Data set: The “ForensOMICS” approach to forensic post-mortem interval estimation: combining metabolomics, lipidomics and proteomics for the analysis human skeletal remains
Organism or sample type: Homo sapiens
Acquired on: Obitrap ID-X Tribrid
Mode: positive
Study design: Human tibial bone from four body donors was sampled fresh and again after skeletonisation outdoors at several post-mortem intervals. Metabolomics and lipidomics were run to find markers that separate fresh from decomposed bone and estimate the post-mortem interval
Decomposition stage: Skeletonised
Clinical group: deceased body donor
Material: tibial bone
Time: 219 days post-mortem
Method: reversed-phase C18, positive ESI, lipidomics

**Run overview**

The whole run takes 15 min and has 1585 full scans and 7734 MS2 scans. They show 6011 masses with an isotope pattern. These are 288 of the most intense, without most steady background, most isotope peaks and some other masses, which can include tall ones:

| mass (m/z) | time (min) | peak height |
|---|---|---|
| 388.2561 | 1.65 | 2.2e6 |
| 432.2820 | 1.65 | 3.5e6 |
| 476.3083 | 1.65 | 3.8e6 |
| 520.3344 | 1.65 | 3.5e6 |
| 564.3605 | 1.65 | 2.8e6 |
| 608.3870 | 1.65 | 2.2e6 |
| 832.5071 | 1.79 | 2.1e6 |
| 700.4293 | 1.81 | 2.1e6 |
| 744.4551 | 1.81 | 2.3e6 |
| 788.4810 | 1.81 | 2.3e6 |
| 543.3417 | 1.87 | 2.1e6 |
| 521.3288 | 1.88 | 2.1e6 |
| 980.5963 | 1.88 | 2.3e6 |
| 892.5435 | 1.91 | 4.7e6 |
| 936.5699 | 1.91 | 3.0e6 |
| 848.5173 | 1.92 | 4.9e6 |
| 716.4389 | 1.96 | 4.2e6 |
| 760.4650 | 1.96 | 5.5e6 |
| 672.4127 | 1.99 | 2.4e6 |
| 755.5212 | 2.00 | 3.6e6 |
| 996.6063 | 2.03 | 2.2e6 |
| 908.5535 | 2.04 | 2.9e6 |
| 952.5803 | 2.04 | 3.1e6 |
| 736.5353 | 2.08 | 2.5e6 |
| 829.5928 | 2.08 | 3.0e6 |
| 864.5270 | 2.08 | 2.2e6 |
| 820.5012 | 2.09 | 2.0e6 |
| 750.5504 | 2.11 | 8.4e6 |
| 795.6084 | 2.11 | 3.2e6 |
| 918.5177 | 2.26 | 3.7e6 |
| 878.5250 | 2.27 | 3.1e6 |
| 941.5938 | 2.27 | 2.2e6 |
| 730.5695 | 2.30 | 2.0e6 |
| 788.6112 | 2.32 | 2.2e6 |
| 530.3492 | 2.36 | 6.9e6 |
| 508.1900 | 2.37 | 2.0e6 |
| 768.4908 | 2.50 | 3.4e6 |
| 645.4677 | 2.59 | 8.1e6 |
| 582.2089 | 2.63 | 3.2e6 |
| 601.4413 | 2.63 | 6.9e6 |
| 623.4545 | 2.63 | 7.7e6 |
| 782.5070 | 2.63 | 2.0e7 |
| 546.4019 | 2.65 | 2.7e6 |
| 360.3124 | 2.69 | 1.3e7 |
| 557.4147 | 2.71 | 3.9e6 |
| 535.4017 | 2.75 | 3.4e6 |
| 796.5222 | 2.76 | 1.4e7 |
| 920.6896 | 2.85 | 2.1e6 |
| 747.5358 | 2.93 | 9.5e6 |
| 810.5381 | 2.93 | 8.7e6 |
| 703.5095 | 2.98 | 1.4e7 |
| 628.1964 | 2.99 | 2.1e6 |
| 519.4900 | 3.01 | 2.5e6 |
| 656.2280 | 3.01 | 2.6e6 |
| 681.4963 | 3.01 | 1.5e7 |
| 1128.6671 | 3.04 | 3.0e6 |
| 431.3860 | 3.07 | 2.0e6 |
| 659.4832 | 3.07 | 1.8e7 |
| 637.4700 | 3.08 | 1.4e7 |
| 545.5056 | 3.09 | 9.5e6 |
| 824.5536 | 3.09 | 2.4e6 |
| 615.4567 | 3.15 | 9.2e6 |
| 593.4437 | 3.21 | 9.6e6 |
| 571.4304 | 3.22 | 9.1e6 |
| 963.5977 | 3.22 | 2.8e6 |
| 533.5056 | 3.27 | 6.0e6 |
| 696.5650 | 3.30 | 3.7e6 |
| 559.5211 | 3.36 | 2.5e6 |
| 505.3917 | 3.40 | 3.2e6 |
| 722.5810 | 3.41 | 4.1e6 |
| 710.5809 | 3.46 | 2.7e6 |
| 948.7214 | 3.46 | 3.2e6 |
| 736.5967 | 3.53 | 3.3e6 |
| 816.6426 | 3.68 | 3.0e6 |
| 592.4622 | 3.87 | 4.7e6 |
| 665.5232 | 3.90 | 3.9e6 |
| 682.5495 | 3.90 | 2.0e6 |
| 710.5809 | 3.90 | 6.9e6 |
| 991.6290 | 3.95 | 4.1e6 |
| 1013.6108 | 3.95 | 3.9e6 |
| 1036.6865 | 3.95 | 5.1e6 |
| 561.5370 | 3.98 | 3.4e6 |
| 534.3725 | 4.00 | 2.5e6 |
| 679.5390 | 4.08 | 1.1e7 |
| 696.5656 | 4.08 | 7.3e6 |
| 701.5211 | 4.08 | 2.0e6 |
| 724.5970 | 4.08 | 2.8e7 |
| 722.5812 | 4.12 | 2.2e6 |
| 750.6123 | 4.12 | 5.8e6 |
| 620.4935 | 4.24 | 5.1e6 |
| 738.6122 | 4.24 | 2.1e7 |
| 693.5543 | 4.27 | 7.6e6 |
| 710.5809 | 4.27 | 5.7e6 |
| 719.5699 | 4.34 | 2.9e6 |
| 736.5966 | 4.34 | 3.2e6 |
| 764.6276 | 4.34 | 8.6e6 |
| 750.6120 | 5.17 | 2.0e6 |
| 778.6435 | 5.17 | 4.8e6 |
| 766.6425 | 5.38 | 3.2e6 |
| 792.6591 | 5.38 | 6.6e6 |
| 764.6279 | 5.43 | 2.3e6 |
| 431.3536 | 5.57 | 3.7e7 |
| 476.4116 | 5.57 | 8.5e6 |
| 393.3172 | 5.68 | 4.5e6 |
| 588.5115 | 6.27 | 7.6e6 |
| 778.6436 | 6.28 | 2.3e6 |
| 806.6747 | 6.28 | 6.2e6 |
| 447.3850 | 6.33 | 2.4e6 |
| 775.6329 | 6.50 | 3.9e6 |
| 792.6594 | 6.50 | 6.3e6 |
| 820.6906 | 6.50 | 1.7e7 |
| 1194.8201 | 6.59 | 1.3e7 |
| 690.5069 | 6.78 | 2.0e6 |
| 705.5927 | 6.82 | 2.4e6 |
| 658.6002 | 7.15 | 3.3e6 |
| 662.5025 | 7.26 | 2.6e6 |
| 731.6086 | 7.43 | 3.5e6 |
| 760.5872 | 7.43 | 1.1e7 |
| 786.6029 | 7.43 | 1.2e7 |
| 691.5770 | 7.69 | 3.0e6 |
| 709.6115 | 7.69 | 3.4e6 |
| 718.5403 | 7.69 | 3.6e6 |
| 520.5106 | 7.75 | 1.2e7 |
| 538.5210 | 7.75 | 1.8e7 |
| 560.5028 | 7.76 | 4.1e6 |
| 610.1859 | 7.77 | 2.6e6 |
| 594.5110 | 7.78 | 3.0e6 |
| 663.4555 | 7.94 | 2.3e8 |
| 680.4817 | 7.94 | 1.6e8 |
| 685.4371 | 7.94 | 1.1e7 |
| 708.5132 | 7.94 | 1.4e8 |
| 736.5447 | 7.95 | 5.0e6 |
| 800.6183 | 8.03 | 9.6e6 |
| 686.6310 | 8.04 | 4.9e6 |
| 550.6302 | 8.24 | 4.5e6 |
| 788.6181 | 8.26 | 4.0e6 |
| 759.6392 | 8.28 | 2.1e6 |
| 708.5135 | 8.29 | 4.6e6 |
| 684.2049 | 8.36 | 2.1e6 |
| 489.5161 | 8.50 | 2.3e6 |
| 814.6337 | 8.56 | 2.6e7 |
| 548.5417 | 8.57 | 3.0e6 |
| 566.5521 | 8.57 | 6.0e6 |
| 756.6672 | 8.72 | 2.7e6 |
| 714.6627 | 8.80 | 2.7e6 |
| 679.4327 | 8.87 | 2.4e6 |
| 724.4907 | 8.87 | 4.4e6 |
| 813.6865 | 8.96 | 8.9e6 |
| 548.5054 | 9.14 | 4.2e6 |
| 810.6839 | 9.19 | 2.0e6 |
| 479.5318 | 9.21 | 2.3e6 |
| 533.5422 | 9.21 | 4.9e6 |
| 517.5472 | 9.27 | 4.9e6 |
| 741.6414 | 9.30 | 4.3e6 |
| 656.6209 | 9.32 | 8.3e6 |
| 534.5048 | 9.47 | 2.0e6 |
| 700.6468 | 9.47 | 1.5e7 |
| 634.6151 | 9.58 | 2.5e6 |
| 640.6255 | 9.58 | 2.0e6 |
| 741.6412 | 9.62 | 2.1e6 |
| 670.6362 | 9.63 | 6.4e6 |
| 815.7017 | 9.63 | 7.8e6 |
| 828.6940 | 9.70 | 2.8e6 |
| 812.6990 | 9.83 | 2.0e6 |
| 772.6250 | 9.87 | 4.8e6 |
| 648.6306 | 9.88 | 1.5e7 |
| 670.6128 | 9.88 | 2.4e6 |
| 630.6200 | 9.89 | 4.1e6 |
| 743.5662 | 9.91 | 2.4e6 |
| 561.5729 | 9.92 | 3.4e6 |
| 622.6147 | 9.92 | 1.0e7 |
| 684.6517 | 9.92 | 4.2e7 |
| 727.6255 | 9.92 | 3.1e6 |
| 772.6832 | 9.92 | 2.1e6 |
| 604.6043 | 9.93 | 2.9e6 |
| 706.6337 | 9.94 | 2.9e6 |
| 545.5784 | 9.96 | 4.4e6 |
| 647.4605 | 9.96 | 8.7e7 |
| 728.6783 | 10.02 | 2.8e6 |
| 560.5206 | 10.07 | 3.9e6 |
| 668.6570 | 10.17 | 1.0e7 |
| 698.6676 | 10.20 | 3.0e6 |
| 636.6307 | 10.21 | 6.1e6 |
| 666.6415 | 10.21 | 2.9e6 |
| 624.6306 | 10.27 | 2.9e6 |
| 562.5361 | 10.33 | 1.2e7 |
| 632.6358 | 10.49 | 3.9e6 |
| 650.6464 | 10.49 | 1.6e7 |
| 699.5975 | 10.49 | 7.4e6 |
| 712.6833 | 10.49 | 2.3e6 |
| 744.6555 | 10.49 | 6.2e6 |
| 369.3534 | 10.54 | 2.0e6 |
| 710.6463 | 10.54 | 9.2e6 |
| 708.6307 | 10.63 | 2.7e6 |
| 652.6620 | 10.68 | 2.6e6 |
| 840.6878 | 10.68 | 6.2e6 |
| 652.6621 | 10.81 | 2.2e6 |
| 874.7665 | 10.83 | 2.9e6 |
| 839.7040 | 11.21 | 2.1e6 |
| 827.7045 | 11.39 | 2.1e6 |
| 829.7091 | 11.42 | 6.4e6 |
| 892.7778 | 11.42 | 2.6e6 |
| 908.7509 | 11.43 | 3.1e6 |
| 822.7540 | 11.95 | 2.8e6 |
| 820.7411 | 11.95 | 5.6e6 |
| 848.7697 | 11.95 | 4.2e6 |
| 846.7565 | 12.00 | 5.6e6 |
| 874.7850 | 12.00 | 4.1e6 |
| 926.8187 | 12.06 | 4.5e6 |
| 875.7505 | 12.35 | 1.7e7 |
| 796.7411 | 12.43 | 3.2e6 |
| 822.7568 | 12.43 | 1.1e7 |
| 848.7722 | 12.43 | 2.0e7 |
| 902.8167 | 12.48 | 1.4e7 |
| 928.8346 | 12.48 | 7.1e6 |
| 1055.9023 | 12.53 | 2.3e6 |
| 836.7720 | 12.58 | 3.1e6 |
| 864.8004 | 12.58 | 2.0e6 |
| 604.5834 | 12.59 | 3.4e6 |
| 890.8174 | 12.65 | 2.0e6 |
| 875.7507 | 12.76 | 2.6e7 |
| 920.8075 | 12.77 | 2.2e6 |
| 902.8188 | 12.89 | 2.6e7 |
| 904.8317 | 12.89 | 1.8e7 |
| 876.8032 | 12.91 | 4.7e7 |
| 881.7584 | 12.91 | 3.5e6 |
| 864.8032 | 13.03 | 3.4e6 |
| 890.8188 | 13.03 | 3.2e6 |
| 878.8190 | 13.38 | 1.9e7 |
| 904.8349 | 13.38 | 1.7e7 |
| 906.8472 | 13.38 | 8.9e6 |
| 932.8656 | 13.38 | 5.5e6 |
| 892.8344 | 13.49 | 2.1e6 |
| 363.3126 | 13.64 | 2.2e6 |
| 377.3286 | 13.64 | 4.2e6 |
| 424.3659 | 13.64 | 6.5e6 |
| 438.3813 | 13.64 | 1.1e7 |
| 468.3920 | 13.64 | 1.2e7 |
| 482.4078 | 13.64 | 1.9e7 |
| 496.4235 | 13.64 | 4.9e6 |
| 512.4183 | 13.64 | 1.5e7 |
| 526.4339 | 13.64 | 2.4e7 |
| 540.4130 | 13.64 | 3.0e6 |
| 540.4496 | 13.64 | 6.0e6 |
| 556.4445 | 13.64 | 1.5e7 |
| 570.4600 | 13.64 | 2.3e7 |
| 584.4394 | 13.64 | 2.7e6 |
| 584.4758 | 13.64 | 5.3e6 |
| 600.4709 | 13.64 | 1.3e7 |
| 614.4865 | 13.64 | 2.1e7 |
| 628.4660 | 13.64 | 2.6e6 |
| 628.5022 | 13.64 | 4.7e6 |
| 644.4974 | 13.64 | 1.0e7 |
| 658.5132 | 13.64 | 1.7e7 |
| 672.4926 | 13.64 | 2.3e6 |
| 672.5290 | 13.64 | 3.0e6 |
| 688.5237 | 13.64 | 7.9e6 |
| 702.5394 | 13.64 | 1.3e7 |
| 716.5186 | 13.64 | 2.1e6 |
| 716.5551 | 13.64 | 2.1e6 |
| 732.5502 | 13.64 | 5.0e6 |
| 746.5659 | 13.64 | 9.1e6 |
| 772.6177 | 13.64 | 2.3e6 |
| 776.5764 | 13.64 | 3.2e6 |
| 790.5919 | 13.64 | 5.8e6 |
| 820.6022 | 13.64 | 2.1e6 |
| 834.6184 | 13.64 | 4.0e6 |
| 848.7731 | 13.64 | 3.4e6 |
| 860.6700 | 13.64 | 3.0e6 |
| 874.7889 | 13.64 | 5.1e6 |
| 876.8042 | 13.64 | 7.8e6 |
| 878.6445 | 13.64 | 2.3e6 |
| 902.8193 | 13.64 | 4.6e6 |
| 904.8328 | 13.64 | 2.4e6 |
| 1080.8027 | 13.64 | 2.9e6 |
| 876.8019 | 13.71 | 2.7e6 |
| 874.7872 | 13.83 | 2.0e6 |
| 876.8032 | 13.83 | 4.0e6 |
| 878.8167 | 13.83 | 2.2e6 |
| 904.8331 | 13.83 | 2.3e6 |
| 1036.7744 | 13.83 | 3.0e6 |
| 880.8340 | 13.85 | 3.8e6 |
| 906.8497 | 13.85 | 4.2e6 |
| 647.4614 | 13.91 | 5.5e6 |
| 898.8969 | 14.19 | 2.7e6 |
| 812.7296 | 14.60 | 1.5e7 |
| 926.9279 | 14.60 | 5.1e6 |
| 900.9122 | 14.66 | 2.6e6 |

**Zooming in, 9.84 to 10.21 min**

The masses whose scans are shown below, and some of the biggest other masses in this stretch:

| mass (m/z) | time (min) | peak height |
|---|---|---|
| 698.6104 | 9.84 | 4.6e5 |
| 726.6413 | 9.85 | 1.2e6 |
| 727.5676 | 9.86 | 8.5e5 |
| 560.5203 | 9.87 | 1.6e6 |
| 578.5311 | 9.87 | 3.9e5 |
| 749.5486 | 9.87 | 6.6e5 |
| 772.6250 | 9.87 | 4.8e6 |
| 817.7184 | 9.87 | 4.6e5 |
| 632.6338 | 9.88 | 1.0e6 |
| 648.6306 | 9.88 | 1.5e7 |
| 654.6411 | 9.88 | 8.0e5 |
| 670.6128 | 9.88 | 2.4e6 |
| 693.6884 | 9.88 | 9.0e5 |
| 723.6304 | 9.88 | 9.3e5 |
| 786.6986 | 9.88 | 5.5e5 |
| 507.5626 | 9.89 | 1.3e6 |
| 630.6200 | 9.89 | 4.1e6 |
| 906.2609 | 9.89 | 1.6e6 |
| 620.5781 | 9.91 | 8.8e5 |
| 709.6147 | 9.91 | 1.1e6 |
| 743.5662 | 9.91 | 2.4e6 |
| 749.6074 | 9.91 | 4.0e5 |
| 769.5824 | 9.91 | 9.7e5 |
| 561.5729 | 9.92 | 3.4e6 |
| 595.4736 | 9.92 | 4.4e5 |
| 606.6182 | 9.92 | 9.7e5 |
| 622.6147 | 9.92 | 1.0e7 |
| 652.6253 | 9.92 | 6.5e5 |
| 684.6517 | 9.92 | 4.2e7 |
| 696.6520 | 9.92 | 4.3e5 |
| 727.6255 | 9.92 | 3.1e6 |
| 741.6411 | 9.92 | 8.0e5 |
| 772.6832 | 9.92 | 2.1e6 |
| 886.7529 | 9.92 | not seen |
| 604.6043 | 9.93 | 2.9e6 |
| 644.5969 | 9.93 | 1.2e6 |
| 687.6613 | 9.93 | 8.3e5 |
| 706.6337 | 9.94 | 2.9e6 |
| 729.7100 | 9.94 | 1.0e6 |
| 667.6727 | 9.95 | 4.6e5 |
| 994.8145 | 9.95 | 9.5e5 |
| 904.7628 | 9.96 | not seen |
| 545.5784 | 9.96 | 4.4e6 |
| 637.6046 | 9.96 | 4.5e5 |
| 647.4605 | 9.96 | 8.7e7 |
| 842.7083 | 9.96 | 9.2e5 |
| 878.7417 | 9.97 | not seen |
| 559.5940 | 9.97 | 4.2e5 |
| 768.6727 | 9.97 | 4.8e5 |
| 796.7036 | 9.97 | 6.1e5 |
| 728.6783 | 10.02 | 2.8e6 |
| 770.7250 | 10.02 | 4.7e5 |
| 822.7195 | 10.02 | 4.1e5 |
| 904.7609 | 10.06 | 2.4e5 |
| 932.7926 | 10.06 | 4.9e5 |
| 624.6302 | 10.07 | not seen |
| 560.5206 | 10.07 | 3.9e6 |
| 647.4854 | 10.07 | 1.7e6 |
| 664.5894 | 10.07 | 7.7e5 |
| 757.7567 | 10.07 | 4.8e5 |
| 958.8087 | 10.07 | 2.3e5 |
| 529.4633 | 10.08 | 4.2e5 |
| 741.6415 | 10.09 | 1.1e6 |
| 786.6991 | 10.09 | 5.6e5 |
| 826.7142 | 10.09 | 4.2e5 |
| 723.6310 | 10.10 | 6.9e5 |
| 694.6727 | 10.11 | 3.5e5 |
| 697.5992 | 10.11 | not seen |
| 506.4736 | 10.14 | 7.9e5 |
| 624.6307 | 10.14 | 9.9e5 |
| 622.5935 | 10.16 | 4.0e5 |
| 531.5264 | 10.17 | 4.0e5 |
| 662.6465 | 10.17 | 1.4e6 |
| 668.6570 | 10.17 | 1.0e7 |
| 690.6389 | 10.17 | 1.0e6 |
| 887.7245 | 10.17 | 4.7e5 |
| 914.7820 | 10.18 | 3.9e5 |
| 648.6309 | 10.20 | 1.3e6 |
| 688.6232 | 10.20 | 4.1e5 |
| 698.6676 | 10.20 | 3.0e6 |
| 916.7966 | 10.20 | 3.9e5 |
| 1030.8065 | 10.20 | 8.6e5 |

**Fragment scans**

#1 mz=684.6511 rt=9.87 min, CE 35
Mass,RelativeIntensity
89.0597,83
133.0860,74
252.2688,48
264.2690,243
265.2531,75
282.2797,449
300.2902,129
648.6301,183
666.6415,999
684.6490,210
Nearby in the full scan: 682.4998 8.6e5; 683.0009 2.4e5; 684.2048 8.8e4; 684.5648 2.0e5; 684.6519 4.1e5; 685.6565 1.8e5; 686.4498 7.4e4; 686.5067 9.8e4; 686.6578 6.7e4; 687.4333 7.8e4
Ion C42H86NO5+, likely [M+H]+ of C42H85NO5; structure open.
Peak assignments:
- 252.2688: C17H34N+
- 264.2690: C18H34N+
- 265.2531: C18H33O+
- 282.2797: C18H36NO+
- 300.2902: C18H38NO2+
- 648.6301: C42H82NO3+
- 666.6415: C42H84NO4+
- 684.6490: precursor

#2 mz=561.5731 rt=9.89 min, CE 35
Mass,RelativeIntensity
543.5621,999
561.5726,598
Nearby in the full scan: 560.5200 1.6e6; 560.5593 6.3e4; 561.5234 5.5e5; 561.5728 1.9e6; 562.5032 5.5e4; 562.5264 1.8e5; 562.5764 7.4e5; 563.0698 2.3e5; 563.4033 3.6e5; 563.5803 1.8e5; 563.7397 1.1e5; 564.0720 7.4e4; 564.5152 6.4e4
Ion formula probably C37H73N2O+. A better scan would help confirm this.
Peak assignments:
- 543.5621: C37H71N2+
- 561.5726: precursor

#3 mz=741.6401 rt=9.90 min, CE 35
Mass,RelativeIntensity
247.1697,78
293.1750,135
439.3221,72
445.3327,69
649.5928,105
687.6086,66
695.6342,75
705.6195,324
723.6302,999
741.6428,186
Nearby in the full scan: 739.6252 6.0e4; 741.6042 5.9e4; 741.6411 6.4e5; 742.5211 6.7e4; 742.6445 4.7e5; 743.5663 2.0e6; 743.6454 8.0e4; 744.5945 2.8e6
Ion formula probably C48H85O5+.
Peak assignments:
- 247.1697: C16H23O2+
- 293.1750: C17H25O4+
- 445.3327: C28H45O4+
- 649.5928: C45H77O2+
- 687.6086: C48H79O2+
- 695.6342: C47H83O3+
- 705.6195: C48H81O3+
- 723.6302: C48H83O4+
- 741.6428: precursor

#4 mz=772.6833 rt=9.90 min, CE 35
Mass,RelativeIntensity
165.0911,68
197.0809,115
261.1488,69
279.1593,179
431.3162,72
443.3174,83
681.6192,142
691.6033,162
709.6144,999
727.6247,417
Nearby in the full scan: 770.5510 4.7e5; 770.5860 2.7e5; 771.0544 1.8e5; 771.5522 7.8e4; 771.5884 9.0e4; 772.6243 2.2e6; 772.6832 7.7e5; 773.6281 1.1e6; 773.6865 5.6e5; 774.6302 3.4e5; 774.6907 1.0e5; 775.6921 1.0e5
Ion formula probably C49H90NO5+. The spectrum may be mixed.
Peak assignments:
- 165.0911: C10H13O2+
- 197.0809: C10H13O4+
- 261.1488: C16H21O3+
- 279.1593: C16H23O4+
- 431.3162: C27H43O4+
- 681.6192: C46H81O3+
- 691.6033: C47H79O3+
- 709.6144: C47H81O4+
- 727.6247: C47H83O5+

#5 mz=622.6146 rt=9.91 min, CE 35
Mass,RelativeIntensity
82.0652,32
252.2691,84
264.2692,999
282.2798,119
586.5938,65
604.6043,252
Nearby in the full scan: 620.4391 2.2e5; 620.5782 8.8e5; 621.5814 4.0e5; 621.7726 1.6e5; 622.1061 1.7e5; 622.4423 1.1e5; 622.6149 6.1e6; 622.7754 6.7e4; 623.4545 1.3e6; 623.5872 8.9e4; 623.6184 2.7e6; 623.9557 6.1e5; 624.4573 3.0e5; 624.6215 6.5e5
Level 3: Cer 18:1;O2/22:0 | C40H79NO3 | [M+H]+.
Peak assignments:
- 252.2691: C17H34N+
- 264.2692: C18H34N+
- 282.2798: C18H36NO+
- 586.5938: C40H76NO+
- 604.6043: C40H78NO2+

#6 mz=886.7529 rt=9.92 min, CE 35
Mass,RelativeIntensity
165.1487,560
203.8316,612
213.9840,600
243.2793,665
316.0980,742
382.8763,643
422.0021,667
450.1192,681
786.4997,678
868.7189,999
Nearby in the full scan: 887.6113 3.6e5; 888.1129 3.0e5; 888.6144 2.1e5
Ion formula C55H100NO7+; adduct and structure open. A better scan would help confirm this. Much of the strong signal is not assigned to this ion.

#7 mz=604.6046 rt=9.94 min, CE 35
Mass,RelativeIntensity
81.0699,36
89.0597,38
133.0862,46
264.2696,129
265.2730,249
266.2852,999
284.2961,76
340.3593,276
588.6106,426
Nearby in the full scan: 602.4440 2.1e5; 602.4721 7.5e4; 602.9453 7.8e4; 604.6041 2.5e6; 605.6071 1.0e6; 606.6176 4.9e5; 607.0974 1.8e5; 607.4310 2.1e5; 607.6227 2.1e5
Comes out with scan 5, which has this ion among its fragments, so it may be a piece broken off in the ion source. Without that clue: Probably Cer 40:1;O2, C40H79NO3, as [M+H-H2O]+.
Peak assignments:
- 264.2696: C18H34N+
- 266.2852: C18H36N+
- 284.2961: C18H38NO+

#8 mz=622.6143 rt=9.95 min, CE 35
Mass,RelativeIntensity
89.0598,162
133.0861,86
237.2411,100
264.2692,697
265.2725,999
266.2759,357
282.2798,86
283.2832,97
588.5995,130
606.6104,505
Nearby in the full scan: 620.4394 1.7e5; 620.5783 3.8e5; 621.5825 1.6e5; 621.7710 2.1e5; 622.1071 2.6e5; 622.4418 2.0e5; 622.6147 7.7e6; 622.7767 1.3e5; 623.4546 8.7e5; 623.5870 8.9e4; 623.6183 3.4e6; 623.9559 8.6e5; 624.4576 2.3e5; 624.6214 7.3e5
ceramide; Cer 18:1;O2/22:0; C40H79NO3; [M+H]+.
Peak assignments:
- 264.2692: C18H34N+
- 282.2798: C18H36NO+

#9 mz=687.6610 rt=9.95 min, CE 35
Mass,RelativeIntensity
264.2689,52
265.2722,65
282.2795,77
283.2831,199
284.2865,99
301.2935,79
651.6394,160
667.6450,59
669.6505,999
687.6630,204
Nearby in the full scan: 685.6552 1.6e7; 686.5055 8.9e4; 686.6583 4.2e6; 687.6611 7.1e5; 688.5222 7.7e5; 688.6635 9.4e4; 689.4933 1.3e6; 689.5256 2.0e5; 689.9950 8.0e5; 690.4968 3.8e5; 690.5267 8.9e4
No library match. Candidate ion formulas, none certain: C41H87N2O5+, score 0.85. Top candidate: [M+H]+ of C41H86N2O5. Assuming C41H87N2O5+: assigned ions: 669.6505 C41H85N2O4+, 651.6394 C41H83N2O3+, 282.2795 C18H36NO+, 264.2689 C18H34N+. Mass differences fit H2O to 669.6505, 2 H2O to 651.6394.

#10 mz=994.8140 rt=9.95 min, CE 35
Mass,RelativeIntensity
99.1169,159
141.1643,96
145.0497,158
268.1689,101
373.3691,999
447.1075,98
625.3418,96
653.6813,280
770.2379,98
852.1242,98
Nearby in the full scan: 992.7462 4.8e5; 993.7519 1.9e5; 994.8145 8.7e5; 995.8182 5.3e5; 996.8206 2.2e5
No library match. Formula: undetermined. Small ions: 145.0497 C6H9O4+, 141.1643 C10H21+, 99.1169 C7H15+.

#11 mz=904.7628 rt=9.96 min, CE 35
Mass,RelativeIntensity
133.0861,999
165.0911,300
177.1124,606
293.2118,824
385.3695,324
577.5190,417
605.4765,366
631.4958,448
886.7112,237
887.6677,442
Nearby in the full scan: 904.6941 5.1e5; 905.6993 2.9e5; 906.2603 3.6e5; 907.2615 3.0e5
Ion formula C55H102NO8+; adduct and structure open.
Peak assignments:
- 165.0911: C10H13O2+
- 293.2118: C18H29O3+
- 385.3695: C27H47N+•
- 577.5190: C37H69O4+
- 605.4765: C37H65O6+
- 631.4958: C39H67O6+

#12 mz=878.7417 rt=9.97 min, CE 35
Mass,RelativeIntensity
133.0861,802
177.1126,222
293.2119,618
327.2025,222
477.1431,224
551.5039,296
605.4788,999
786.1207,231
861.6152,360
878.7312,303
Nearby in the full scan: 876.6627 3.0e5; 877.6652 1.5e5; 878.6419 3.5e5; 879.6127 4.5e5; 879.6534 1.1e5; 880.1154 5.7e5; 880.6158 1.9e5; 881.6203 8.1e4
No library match. Formula: undetermined.

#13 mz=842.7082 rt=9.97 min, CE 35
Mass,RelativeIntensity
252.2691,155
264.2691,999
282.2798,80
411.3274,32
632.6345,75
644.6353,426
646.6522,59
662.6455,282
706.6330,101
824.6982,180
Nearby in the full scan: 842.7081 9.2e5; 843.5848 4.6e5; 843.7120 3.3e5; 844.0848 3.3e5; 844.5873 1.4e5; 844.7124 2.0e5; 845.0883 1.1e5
[M+H]+ of HexCer 43:1;O3, C49H95NO9.
Peak assignments:
- 252.2691: C17H34N+
- 264.2691: C18H34N+
- 282.2798: C18H36NO+
- 632.6345: C42H82NO2+
- 644.6353: C43H82NO2+
- 646.6522: C43H84NO2+
- 662.6455: C43H84NO3+
- 706.6330: C44H84NO5+
- 824.6982: C49H94NO8+

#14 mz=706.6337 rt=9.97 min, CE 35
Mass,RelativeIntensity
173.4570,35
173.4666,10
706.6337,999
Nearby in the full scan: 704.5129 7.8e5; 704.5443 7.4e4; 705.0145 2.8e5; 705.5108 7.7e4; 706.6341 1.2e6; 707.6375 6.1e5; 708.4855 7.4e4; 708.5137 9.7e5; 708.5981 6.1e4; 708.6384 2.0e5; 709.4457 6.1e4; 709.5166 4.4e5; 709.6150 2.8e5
Comes out with scan 1, and the two masses fit one molecule, C42H85NO5, as [M+H]+ there and [M+Na]+ here. So this ion is probably C42H85NNaO5+.

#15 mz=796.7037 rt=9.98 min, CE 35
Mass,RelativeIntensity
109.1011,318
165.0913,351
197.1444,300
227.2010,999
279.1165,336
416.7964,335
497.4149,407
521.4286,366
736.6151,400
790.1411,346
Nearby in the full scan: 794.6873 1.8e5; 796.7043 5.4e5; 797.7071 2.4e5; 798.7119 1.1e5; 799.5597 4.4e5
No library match. Formula: undetermined. Small ions: 165.0913 C10H13O2+, 109.1011 C8H13+.

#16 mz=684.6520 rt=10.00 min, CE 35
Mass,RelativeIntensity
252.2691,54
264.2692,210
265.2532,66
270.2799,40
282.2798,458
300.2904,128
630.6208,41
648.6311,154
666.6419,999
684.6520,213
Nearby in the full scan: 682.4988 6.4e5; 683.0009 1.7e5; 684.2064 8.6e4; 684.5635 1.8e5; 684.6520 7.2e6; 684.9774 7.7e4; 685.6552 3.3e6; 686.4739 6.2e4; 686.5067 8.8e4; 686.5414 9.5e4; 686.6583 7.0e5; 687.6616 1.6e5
Ion formula C42H86NO5+; adduct and structure open.
Peak assignments:
- 252.2691: C17H34N+
- 264.2692: C18H34N+
- 265.2532: C18H33O+
- 270.2799: C17H36NO+
- 282.2798: C18H36NO+
- 300.2904: C18H38NO2+
- 630.6208: C42H80NO2+
- 648.6311: C42H82NO3+
- 666.6419: C42H84NO4+
- 684.6520: precursor

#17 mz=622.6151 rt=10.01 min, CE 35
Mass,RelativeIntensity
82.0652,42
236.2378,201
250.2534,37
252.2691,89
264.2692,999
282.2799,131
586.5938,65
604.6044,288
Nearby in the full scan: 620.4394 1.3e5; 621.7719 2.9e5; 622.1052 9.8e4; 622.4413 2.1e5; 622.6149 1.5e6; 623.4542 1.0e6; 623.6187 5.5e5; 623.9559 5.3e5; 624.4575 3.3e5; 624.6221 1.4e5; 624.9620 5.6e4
Lipid: Cer 18:1;O2/22:0 (C40H79NO3, [M+H]+).
Peak assignments:
- 82.0652: C5H8N+
- 236.2378: C16H30N+
- 252.2691: C17H34N+
- 264.2692: C18H34N+
- 282.2799: C18H36NO+
- 586.5938: C40H76NO+
- 604.6044: C40H78NO2+

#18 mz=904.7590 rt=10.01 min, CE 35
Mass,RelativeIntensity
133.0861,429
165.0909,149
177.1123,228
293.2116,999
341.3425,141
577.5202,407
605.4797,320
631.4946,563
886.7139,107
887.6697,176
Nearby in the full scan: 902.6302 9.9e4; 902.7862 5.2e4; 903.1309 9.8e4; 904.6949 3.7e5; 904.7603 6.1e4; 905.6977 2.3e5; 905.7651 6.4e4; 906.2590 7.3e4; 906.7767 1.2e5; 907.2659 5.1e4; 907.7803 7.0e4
Ion formula probably C55H102NO8+.
Peak assignments:
- 165.0909: C10H13O2+
- 293.2116: C18H29O3+
- 341.3425: C22H45O2+
- 577.5202: C37H69O4+
- 605.4797: C37H65O6+
- 631.4946: C39H67O6+

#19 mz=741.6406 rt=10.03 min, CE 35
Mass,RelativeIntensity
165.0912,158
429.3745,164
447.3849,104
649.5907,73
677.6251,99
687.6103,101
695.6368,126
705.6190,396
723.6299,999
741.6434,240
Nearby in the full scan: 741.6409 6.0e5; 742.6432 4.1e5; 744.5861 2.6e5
Ion formula probably C48H85O5+.
Peak assignments:
- 165.0912: C10H13O2+
- 429.3745: C29H49O2+
- 447.3849: C29H51O3+
- 649.5907: C45H77O2+
- 677.6251: C47H81O2+
- 687.6103: C48H79O2+
- 695.6368: C47H83O3+
- 705.6190: C48H81O3+
- 723.6299: C48H83O4+
- 741.6434: precursor

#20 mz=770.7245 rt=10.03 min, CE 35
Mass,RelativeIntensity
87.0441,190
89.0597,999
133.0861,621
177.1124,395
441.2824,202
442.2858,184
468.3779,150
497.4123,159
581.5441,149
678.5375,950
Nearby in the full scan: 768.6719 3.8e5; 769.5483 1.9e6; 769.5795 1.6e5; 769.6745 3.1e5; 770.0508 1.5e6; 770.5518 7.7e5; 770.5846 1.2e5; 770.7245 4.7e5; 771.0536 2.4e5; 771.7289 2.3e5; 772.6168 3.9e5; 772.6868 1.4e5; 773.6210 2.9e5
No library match. Formula: undetermined. Small ions: 89.0597 C4H9O2+, 87.0441 C4H7O2+. The spectrum may be mixed.

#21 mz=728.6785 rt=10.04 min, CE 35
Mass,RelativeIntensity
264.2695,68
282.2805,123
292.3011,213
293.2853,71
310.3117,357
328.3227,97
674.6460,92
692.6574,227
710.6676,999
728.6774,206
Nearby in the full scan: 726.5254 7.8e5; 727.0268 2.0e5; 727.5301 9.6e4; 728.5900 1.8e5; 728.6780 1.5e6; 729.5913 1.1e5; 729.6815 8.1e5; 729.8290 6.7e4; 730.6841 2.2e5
A weak lead: Cer 44:0;O5, C44H89NO6, [M+H]+.
Peak assignments:
- 264.2695: C18H34N+
- 292.3011: C20H38N+
- 310.3117: C20H40NO+
- 674.6460: C44H84NO3+
- 692.6574: C44H86NO4+
- 710.6676: C44H88NO5+
- 728.6774: precursor

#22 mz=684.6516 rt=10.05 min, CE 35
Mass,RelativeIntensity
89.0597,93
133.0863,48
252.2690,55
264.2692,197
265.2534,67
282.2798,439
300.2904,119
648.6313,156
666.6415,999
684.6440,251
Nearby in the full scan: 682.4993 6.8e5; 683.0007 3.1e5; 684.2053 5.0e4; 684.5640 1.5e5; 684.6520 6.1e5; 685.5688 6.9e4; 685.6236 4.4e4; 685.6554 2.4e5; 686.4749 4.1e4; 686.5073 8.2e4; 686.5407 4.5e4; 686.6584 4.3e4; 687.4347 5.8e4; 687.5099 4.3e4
Ion formula C42H86NO5+; adduct and structure open.
Peak assignments:
- 252.2690: C17H34N+
- 264.2692: C18H34N+
- 265.2534: C18H33O+
- 282.2798: C18H36NO+
- 300.2904: C18H38NO2+
- 648.6313: C42H82NO3+
- 666.6415: C42H84NO4+
- 684.6440: precursor

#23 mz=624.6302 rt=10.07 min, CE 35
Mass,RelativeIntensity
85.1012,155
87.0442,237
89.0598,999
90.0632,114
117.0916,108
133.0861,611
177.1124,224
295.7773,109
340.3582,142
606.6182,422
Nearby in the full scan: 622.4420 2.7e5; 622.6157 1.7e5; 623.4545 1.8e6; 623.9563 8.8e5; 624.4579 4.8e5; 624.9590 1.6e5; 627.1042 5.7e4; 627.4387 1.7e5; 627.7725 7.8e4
Ion C40H82NO3+, likely [M+H]+ of C40H81NO3; structure open. Likely class: Sphingolipids.
Peak assignments:
- 85.1012: C6H13+
- 87.0442: C4H7O2+
- 117.0916: C6H13O2+
- 340.3582: C22H46NO+
- 606.6182: C40H80NO2+

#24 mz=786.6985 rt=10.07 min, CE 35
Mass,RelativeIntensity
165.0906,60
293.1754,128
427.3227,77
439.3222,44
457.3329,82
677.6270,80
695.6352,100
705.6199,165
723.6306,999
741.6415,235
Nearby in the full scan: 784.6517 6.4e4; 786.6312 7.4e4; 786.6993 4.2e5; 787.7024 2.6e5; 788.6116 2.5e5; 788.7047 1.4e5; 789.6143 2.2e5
Ion C50H92NO5+, likely [M+NH4]+ of C50H88O5; structure open.
Peak assignments:
- 165.0906: C10H13O2+
- 293.1754: C17H25O4+
- 427.3227: C28H43O3+
- 695.6352: C47H83O3+
- 705.6199: C48H81O3+
- 723.6306: C48H83O4+
- 741.6415: C48H85O5+

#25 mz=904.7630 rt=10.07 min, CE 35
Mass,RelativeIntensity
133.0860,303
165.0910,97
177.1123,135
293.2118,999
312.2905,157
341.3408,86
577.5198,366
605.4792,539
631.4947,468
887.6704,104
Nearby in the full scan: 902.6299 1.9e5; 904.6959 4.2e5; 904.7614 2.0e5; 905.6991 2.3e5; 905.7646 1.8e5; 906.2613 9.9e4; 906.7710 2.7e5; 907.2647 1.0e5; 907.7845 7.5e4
Ion formula probably C55H102NO8+.
Peak assignments:
- 165.0910: C10H13O2+
- 293.2118: C18H29O3+
- 312.2905: C19H38NO2+
- 341.3408: C22H45O2+
- 577.5198: C37H69O4+
- 605.4792: C37H65O6+
- 631.4947: C39H67O6+

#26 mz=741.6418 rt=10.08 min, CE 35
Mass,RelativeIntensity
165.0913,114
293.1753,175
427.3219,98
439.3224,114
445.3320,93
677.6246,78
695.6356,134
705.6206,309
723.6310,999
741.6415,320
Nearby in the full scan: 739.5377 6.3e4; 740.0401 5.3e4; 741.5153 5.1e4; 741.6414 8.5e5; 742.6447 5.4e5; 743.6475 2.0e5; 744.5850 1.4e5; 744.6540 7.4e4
Ion formula probably C48H85O5+.
Peak assignments:
- 165.0913: C10H13O2+
- 293.1753: C17H25O4+
- 427.3219: C28H43O3+
- 445.3320: C28H45O4+
- 677.6246: C47H81O2+
- 695.6356: C47H83O3+
- 705.6206: C48H81O3+
- 723.6310: C48H83O4+
- 741.6415: precursor

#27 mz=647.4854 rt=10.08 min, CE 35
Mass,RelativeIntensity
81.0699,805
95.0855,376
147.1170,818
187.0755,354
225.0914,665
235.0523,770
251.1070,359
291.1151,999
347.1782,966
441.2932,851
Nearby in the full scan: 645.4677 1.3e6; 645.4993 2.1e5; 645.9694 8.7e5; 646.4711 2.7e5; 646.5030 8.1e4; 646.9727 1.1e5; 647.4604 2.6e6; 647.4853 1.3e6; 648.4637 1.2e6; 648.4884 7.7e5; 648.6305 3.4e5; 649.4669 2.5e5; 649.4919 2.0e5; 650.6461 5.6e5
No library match. Formula: undetermined. Small ions: 147.1170 C11H15+, 95.0855 C7H11+, 81.0699 C6H9+. The spectrum may be mixed.

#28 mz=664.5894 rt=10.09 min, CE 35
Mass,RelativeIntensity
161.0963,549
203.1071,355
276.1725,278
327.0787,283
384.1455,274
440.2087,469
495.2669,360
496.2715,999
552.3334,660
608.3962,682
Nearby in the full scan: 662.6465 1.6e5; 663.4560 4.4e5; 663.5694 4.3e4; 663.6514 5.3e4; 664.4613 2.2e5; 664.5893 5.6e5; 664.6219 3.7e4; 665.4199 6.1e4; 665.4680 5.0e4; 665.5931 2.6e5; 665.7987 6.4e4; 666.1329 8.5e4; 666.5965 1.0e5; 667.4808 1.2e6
Ion formula probably C41H78NO5+. Much of the strong signal is not assigned to this ion.

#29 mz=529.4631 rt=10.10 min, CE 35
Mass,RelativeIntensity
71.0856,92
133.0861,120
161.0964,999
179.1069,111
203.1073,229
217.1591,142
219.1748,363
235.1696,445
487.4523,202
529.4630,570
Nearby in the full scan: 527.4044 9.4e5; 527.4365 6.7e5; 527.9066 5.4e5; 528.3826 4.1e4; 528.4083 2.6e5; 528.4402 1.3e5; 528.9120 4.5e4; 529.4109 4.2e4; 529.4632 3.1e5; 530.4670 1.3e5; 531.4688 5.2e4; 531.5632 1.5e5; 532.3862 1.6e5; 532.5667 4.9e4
Ion formula probably C35H61O3+.
Peak assignments:
- 71.0856: C5H11+
- 161.0964: C11H13O+
- 179.1069: C11H15O2+
- 203.1073: C13H15O2+
- 217.1591: C15H21O+
- 219.1748: C15H23O+
- 235.1696: C15H23O2+
- 487.4523: C33H59O2+
- 529.4630: precursor

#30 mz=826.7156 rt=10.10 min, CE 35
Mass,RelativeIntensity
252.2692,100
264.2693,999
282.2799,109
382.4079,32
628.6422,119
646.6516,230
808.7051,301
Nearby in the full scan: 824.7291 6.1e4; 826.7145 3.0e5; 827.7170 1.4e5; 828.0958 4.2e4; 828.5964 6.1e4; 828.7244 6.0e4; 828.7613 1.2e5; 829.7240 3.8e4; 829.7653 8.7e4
The fragments point to hexosylceramide: HexCer 18:1;O2/25:0, C49H95NO8, [M+H]+.
Peak assignments:
- 252.2692: C17H34N+
- 264.2693: C18H34N+
- 282.2799: C18H36NO+
- 646.6516: C43H84NO2+
- 808.7051: C49H94NO7+

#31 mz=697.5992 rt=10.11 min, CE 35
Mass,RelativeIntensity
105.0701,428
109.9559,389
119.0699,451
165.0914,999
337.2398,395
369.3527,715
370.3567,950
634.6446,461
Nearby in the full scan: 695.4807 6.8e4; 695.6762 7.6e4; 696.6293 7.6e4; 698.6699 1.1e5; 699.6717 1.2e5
Ion formula probably C45H78NO4+. What was isolated is the M+1 isotope of that ion.

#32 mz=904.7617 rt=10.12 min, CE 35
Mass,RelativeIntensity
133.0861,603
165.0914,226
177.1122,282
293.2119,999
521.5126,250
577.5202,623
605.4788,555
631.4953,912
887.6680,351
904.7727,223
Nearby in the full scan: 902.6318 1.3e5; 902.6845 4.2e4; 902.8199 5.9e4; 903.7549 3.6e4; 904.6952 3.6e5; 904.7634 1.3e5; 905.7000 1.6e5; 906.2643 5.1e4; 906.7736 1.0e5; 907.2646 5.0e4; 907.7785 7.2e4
Ion formula probably C55H102NO8+.
Peak assignments:
- 165.0914: C10H13O2+
- 293.2119: C18H29O3+
- 577.5202: C37H69O4+
- 605.4788: C37H65O6+
- 631.4953: C39H67O6+

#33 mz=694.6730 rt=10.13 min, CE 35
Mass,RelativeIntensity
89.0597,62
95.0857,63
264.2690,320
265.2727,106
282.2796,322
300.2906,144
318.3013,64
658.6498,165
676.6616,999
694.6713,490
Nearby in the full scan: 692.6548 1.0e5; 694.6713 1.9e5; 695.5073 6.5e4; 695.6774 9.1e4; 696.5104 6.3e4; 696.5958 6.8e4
Ion C44H88NO4+, likely [M+H]+ of C44H87NO4; structure open.
Peak assignments:
- 95.0857: C7H11+
- 264.2690: C18H34N+
- 282.2796: C18H36NO+
- 300.2906: C18H38NO2+
- 318.3013: C18H40NO3+
- 658.6498: C44H84NO2+
- 676.6616: C44H86NO3+
- 694.6713: precursor

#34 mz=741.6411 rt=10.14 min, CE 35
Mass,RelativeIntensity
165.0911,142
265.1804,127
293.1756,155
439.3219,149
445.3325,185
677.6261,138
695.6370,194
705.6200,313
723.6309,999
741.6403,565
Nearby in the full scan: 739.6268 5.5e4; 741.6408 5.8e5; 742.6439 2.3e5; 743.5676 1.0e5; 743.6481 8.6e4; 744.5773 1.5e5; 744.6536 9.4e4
Ion formula probably C48H85O5+.
Peak assignments:
- 165.0911: C10H13O2+
- 265.1804: C16H25O3+
- 293.1756: C17H25O4+
- 445.3325: C28H45O4+
- 677.6261: C47H81O2+
- 705.6200: C48H81O3+
- 723.6309: C48H83O4+
- 741.6403: precursor

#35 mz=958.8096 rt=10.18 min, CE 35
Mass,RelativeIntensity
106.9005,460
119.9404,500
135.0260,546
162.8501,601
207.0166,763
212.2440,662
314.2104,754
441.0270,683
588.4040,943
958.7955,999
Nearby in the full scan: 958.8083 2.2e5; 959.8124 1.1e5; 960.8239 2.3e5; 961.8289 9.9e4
Ion formula probably C59H108NO8+. A better scan would help confirm this.

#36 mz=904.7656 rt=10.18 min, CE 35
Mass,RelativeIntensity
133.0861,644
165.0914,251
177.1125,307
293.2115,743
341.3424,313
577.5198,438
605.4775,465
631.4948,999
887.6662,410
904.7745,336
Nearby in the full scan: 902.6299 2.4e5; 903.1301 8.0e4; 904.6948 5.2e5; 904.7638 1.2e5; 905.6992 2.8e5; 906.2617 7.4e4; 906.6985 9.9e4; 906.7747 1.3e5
Ion formula probably C55H102NO8+.
Peak assignments:
- 165.0914: C10H13O2+
- 293.2115: C18H29O3+
- 341.3424: C22H45O2+
- 577.5198: C37H69O4+
- 605.4775: C37H65O6+
- 631.4948: C39H67O6+

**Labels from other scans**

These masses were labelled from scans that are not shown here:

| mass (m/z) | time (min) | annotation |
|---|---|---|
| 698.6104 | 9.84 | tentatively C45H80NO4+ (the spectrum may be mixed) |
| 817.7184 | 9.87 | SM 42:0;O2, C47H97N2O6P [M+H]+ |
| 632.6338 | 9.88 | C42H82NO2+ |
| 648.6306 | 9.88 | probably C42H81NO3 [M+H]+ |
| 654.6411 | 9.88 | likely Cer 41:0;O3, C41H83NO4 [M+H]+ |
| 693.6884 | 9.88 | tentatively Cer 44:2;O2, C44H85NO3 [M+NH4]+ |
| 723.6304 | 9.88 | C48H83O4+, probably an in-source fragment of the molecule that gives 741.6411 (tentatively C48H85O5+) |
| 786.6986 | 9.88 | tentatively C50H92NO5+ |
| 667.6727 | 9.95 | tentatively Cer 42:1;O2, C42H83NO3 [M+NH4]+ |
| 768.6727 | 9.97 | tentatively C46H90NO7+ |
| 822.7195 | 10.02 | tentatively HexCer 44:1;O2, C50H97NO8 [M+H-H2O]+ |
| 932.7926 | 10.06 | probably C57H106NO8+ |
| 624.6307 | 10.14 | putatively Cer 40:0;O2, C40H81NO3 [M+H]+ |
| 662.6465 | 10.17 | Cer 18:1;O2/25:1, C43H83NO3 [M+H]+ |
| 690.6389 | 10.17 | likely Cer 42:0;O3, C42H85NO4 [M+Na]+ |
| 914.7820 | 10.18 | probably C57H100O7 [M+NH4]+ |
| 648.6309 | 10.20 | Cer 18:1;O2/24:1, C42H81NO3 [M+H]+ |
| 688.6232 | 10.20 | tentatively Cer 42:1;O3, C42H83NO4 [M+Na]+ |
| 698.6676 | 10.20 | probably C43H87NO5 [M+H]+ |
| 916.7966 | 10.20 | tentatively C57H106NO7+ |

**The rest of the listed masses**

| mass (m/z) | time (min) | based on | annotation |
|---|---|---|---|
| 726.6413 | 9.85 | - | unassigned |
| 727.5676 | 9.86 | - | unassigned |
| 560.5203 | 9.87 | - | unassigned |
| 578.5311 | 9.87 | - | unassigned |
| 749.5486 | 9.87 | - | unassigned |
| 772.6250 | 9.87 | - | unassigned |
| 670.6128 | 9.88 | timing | probably [M+Na]+ of the molecule that gives 648.6306 (C42H81NO3) |
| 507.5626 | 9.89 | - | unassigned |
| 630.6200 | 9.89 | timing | probably [M+H-H2O]+ of the molecule that gives 648.6306 (C42H81NO3) |
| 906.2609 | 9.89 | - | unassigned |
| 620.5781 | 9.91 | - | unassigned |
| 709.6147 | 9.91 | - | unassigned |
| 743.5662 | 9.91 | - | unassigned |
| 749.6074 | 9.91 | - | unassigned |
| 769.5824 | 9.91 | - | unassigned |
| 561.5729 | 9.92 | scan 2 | tentatively C37H73N2O+ |
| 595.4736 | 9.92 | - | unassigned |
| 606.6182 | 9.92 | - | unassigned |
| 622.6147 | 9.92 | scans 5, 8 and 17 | Cer 18:1;O2/22:0, C40H79NO3 [M+H]+ |
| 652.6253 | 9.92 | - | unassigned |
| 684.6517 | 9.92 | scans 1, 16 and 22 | probably C42H85NO5 [M+H]+ |
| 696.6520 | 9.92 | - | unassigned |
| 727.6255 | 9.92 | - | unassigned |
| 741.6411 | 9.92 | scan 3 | tentatively C48H85O5+ |
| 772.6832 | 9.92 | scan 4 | tentatively C49H90NO5+ (the spectrum may be mixed) |
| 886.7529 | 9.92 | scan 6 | probably C55H100NO7+ (the spectrum may be mixed) (not in the survey scan, so doubtful) |
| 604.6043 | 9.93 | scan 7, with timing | likely Cer 40:1;O2, C40H79NO3 [M+H-H2O]+, though it may just be an in-source fragment of the molecule that gives 622.6147 (Cer 18:1;O2/22:0) |
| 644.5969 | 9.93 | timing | probably [M+Na]+ of the molecule that gives 622.6147 (Cer 18:1;O2/22:0) |
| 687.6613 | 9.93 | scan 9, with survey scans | probably an isotope peak of 684.6517 |
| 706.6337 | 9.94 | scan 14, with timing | probably [M+Na]+ of the molecule that gives 684.6517 (C42H85NO5) |
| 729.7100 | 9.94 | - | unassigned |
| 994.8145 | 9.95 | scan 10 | unassigned |
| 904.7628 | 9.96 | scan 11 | C55H102NO8+ (not in the survey scan, so doubtful) |
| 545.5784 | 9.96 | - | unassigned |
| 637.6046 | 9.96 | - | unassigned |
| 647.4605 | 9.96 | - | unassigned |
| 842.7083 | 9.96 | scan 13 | HexCer 43:1;O3, C49H95NO9 [M+H]+ |
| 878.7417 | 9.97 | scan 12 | unassigned |
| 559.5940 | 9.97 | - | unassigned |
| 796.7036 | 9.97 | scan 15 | unassigned |
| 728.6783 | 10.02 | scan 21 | tentatively Cer 44:0;O5, C44H89NO6 [M+H]+ |
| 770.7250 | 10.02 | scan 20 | unassigned |
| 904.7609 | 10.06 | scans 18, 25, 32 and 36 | tentatively C55H102NO8+ |
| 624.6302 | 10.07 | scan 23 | probably C40H81NO3 [M+H]+ (not in the survey scan, so doubtful) |
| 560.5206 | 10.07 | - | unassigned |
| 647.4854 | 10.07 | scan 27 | unassigned |
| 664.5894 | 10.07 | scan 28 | tentatively C41H78NO5+ (the spectrum may be mixed) |
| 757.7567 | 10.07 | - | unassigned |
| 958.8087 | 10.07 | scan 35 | tentatively C59H108NO8+ |
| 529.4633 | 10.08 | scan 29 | tentatively C35H61O3+ |
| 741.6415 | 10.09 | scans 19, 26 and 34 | tentatively C48H85O5+ |
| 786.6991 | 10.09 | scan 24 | probably C50H88O5 [M+NH4]+ |
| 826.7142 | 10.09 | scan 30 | HexCer 18:1;O2/25:0, C49H95NO8 [M+H]+ |
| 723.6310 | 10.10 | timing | probably an in-source fragment of the molecule that gives 786.6991 (C50H88O5) |
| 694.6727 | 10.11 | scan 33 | probably C44H87NO4 [M+H]+ |
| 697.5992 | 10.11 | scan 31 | perhaps an isotope peak of C45H78NO4+ (not in the survey scan, so doubtful) |
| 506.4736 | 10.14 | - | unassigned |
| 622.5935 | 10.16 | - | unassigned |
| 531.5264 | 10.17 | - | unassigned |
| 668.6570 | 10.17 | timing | probably [M+H]+ of the molecule that gives 690.6389 (likely Cer 42:0;O3) |
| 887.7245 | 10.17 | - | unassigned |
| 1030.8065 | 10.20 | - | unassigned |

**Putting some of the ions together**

- At 9.88 min, 3 masses probably come from one molecule, C42H81NO3: 648.6306 [M+H]+, 670.6128 [M+Na]+ and 630.6200 [M+H-H2O]+.
- At 9.92 min, 2 masses probably come from one molecule, Cer 18:1;O2/22:0 (C40H79NO3): 622.6147 [M+H]+ and 644.5969 [M+Na]+.
- At 9.92 min, 2 masses probably come from one molecule, C42H85NO5: 684.6517 [M+H]+ and 706.6337 [M+Na]+.
- At 10.09 min, 2 masses probably come from one molecule, C50H88O5: 786.6991 [M+NH4]+ and 723.6310 fragment.
- At 10.17 min, 2 masses probably come from one molecule, likely Cer 42:0;O3 (C42H85NO4): 690.6389 [M+Na]+ and 668.6570 [M+H]+.